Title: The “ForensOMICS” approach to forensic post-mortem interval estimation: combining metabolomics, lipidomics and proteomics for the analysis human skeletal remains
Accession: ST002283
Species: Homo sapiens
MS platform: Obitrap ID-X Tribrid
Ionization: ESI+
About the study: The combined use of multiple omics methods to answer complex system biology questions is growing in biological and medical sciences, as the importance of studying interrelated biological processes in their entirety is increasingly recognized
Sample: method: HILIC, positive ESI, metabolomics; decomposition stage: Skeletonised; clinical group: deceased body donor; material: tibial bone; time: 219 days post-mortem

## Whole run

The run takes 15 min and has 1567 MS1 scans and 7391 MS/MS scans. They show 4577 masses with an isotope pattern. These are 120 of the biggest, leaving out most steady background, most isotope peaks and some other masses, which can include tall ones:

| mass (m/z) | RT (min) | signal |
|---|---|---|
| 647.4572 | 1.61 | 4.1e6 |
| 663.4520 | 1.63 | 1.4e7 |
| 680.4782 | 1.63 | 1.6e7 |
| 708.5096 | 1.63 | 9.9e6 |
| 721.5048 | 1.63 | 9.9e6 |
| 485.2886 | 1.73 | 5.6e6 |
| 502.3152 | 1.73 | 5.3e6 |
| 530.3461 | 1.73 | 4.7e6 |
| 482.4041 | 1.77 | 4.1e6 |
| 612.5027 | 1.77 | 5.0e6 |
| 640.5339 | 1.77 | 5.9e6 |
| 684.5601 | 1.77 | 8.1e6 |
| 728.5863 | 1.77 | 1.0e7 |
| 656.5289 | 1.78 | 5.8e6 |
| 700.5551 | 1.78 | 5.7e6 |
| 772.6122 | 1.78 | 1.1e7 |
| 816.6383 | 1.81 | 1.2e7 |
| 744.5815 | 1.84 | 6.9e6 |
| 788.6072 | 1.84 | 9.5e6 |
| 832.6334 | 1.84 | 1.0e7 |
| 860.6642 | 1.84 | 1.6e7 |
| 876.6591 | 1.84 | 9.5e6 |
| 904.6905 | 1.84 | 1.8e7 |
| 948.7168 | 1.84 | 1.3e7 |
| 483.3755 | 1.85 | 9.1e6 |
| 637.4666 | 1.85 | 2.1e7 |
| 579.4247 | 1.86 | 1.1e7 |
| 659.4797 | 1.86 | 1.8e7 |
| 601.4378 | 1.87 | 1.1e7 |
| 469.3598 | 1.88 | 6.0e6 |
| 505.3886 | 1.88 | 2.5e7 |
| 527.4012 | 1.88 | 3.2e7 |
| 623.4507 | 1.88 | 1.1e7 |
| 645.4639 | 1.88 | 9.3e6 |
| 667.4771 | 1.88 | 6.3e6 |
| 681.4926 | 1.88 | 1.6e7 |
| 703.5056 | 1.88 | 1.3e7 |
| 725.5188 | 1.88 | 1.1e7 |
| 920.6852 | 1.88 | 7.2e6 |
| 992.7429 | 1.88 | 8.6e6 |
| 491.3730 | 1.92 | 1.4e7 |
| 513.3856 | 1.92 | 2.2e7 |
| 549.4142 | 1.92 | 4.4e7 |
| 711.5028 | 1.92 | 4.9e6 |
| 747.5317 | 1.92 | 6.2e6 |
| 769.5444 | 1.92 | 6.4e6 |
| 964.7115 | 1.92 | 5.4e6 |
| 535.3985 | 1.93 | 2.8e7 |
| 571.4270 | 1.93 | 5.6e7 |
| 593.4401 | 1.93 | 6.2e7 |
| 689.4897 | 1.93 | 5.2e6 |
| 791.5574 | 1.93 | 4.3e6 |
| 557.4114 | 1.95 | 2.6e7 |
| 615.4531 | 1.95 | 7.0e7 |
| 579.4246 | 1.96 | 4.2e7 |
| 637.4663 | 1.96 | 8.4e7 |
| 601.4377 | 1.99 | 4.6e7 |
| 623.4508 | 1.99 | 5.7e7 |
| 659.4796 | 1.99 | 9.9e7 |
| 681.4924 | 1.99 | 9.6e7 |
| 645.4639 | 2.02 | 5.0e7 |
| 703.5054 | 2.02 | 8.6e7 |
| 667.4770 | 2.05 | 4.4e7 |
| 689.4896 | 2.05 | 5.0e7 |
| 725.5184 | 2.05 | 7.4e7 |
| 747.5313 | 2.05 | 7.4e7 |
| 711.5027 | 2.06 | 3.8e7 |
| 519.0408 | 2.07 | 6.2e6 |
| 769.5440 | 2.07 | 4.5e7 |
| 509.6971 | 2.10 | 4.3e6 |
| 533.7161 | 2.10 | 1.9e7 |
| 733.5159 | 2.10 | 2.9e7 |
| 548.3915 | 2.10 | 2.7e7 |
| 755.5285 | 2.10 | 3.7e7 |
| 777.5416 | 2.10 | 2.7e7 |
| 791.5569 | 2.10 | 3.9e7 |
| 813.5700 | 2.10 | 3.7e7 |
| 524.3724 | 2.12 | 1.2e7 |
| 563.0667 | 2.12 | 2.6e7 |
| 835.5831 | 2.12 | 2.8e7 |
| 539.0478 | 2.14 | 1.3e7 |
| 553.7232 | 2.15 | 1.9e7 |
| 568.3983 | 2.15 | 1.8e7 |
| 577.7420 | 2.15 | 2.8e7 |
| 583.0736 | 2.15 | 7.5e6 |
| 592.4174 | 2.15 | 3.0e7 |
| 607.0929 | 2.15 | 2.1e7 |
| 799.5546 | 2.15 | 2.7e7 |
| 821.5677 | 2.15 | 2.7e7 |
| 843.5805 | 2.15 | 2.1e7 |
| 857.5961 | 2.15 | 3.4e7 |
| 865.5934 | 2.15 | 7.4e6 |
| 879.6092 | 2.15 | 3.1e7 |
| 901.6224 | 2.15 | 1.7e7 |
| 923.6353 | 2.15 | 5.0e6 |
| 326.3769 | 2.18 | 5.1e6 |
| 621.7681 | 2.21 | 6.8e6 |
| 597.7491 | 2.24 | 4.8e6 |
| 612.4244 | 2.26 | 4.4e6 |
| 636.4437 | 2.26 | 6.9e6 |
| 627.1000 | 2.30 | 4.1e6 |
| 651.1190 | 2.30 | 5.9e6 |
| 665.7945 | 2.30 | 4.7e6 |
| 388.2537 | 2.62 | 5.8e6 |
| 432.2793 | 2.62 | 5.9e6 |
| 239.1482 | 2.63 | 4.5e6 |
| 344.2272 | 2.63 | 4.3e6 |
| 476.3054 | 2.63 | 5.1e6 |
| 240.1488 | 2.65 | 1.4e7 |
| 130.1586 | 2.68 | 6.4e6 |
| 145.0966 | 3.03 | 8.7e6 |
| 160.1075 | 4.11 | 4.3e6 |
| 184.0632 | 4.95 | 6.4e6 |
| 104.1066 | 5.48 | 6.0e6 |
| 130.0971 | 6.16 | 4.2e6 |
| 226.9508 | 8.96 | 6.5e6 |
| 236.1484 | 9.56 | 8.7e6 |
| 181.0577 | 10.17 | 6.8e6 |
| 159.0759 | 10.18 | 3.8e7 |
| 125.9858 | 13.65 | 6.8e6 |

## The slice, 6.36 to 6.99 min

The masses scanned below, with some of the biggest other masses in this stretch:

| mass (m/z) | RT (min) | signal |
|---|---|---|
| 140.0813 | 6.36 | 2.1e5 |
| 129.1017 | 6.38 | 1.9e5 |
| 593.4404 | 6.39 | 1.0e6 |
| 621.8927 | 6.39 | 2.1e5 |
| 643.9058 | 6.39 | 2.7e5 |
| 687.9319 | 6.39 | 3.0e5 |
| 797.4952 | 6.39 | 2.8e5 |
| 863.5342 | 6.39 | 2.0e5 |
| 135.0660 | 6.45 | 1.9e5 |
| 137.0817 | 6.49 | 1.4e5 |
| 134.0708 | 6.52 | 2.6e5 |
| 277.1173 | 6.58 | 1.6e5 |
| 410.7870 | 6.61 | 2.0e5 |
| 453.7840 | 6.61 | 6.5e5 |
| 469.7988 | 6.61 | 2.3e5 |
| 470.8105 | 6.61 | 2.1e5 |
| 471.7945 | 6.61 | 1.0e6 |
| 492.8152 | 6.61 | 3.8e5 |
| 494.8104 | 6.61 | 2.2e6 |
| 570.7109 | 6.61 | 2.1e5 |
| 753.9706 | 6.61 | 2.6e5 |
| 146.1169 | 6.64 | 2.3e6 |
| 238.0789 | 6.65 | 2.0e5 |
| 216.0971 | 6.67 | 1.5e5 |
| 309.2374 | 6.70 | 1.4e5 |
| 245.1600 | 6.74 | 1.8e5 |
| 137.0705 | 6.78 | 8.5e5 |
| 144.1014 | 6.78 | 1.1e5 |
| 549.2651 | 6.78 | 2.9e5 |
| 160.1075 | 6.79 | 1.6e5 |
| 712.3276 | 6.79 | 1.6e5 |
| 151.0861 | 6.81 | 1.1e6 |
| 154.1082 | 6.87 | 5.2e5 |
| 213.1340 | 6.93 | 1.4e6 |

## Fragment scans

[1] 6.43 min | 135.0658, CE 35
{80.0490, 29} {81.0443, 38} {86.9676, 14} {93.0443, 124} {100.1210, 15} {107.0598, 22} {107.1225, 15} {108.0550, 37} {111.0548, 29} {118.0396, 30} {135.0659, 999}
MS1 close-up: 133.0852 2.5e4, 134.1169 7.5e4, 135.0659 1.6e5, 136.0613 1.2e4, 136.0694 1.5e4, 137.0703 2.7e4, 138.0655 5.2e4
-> C6H7N4+; most likely C6H6N4 as [M+H]+. No structure assigned.
Annotated peaks: 80.0490 C5H6N+; 81.0443 C4H5N2+; 93.0443 C5H5N2+; 108.0550 C5H6N3+; 118.0396 C6H4N3+; 135.0659 C6H7N4+ precursor

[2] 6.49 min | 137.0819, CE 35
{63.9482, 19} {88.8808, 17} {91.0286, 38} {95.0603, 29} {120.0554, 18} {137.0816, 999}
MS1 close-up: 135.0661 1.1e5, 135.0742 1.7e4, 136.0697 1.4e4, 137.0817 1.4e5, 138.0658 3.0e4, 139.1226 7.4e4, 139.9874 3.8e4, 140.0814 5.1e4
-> C6H9N4+; most likely C6H8N4 as [M+H]+. No structure assigned.
Annotated peaks: 91.0286 C5H3N2+; 95.0603 C5H7N2+; 120.0554 C6H6N3+; 137.0816 C6H9N4+ precursor

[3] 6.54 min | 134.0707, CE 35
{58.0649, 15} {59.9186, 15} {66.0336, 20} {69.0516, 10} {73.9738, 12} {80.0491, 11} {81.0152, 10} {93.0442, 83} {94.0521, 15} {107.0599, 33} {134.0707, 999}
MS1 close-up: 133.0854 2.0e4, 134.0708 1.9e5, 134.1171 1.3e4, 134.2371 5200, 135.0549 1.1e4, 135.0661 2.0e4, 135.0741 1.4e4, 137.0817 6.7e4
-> Composition C7H8N3+; not identified further.
Annotated peaks: 66.0336 C4H4N+; 80.0491 C5H6N+; 93.0442 C5H5N2+; 94.0521 C5H6N2+•; 107.0599 C6H7N2+; 134.0707 C7H8N3+ precursor

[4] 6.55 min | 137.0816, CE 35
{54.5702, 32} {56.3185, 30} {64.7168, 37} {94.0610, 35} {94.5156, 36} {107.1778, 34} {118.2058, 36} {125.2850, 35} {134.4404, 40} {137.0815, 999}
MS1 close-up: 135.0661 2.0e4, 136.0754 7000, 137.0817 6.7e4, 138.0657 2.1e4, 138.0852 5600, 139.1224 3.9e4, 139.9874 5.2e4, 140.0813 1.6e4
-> Composition C6H9N4+; not identified further. A better scan would help confirm this.

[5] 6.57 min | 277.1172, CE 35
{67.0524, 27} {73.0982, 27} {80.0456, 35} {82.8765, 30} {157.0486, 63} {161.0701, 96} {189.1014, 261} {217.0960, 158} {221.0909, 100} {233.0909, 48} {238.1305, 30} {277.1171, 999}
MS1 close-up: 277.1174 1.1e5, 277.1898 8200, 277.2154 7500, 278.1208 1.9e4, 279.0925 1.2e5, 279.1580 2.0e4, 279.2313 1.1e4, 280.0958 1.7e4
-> Formula C14H16N2O4 ([M+H]+), rings plus double bonds: 8. No structure assigned.
Annotated peaks: 157.0486 C7H9O4+; 161.0701 C9H9N2O+; 189.1014 C11H13N2O+; 217.0960 C12H13N2O2+; 221.0909 C11H13N2O3+; 233.0909 C12H13N2O3+; 277.1171 C14H17N2O4+ precursor

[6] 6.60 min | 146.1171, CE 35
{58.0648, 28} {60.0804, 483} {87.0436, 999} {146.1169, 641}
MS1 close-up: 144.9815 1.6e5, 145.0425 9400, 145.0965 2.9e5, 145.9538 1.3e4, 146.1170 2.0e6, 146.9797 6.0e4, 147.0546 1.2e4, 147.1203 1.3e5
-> Composition C7H16NO2+; not identified further.
Annotated peaks: 60.0804 C3H10N+; 87.0436 C4H7O2+; 146.1169 C7H16NO2+ precursor

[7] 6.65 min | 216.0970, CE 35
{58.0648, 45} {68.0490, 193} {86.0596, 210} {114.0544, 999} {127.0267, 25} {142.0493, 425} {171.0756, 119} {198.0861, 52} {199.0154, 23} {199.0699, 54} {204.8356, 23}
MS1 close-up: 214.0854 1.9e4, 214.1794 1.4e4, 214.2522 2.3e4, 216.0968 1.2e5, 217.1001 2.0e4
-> C8H14N3O4+; most likely C8H13N3O4 as [M+H]+. No structure assigned. Likely class: Carboxylic acids and derivatives.
Annotated peaks: 58.0648 C3H8N+; 68.0490 C4H6N+; 86.0596 C4H8NO+; 114.0544 C5H8NO2+; 142.0493 C6H8NO3+; 171.0756 C7H11N2O3+; 198.0861 C8H12N3O3+; 199.0699 C8H11N2O4+
Structure candidates for C8H13N3O4 [M+H]+, most likely first: NC(=O)CNC(=O)C1CC(O)CN1C=O (in silico) 0.12; NC(=O)CNC(=O)CN1CC(O)CC1=O 0.04; not listed 0.84

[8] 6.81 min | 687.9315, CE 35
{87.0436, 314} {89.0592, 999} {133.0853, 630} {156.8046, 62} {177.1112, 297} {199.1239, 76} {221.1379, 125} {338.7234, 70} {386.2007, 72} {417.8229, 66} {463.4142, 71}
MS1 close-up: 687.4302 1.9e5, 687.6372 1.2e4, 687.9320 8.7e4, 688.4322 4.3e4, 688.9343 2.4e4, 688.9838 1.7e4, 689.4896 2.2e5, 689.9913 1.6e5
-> Not annotated. The spectrum may be mixed.

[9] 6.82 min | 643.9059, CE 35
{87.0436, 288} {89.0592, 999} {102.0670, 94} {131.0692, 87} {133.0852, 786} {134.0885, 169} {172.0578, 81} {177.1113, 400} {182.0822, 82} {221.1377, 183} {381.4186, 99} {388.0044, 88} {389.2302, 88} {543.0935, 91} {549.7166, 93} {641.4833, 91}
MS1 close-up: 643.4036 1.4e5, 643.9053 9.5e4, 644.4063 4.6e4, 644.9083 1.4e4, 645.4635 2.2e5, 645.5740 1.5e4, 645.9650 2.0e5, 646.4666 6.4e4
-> No annotation. The spectrum may be mixed.

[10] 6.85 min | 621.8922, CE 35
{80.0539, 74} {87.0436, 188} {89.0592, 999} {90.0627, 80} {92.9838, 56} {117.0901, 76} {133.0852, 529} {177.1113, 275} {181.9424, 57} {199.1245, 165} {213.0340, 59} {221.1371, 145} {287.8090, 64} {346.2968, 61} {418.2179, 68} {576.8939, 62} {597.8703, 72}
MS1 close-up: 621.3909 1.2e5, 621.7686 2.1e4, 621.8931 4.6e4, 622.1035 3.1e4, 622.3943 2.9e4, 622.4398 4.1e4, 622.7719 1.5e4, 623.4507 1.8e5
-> Not annotated. The spectrum may be mixed.

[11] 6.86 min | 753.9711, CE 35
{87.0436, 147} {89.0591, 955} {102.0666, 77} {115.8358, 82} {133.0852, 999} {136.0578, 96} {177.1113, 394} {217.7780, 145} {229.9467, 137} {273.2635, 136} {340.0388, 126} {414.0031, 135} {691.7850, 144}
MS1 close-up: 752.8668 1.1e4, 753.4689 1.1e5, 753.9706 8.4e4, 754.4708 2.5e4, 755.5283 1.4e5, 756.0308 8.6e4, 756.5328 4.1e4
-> Unknown. The spectrum may be mixed.

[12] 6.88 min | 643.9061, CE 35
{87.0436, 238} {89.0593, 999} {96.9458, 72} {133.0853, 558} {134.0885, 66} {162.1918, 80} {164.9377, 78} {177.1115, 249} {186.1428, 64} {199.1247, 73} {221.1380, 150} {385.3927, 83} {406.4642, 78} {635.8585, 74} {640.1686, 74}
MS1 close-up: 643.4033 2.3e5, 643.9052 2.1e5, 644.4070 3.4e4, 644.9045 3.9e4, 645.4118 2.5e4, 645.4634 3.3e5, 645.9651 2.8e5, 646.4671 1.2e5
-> Unknown. The spectrum may be mixed.

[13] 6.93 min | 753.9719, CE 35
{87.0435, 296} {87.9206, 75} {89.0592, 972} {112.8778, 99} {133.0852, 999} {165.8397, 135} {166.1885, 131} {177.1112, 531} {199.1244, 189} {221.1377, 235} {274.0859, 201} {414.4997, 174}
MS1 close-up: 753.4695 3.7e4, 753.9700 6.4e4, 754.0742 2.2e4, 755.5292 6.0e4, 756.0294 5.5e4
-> No confident match or formula.

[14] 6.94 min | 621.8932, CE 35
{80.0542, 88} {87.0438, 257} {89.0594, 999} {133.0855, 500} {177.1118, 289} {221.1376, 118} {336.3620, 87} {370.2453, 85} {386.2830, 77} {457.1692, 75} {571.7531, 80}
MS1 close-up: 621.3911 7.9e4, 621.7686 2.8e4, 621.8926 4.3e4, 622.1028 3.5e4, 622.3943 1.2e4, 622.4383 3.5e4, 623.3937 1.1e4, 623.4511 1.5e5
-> No annotation. The spectrum may be mixed.

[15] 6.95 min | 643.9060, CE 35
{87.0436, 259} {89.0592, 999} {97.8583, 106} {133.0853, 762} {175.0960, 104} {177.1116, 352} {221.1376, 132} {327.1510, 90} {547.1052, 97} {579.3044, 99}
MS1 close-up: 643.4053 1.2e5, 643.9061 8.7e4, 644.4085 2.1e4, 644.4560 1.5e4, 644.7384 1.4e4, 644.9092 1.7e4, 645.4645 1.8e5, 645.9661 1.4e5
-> Unassigned. The spectrum may be mixed.

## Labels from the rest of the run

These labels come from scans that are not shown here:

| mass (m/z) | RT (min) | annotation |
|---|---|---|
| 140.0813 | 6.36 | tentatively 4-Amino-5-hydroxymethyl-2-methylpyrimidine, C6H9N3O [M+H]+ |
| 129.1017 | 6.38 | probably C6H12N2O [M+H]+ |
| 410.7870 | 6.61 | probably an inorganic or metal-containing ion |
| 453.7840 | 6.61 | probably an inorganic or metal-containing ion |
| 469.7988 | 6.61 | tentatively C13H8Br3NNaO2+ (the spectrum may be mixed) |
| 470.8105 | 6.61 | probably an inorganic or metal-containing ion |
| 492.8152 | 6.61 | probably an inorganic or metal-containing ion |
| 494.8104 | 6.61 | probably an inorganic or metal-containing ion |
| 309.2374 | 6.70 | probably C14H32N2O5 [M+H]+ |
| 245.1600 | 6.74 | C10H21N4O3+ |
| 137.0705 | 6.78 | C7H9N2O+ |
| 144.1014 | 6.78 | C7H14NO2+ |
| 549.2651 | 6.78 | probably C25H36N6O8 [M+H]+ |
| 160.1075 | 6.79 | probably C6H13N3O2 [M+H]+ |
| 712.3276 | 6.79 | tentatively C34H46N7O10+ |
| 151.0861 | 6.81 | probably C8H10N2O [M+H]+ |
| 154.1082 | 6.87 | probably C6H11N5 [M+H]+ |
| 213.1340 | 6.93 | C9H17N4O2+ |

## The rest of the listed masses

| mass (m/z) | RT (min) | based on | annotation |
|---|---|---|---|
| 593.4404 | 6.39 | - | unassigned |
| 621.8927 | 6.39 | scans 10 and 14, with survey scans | probably an isotope peak of 621.3911 |
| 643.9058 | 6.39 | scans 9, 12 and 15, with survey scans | probably an isotope peak of 643.4042 |
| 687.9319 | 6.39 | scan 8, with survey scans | probably an isotope peak of 687.4302 |
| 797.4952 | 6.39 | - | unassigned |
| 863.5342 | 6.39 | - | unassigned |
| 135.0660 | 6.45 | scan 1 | probably C6H6N4 [M+H]+ |
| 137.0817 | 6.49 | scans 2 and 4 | probably C6H8N4 [M+H]+ |
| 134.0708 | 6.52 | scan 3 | C7H8N3+ |
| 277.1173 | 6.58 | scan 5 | probably C14H16N2O4 [M+H]+ |
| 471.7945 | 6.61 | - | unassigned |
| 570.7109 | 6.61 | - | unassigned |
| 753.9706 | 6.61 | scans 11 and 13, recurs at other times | unassigned (perhaps background, or a peak's tail) |
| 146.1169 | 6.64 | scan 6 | C7H16NO2+ |
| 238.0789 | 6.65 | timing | probably [M+Na]+ of the molecule that gives 216.0971 (C8H13N3O4) |
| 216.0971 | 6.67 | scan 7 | probably C8H13N3O4 [M+H]+ |

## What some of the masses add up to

- At 6.67 min, 2 masses probably come from one molecule, C8H13N3O4: 216.0971 [M+H]+ and 238.0789 [M+Na]+.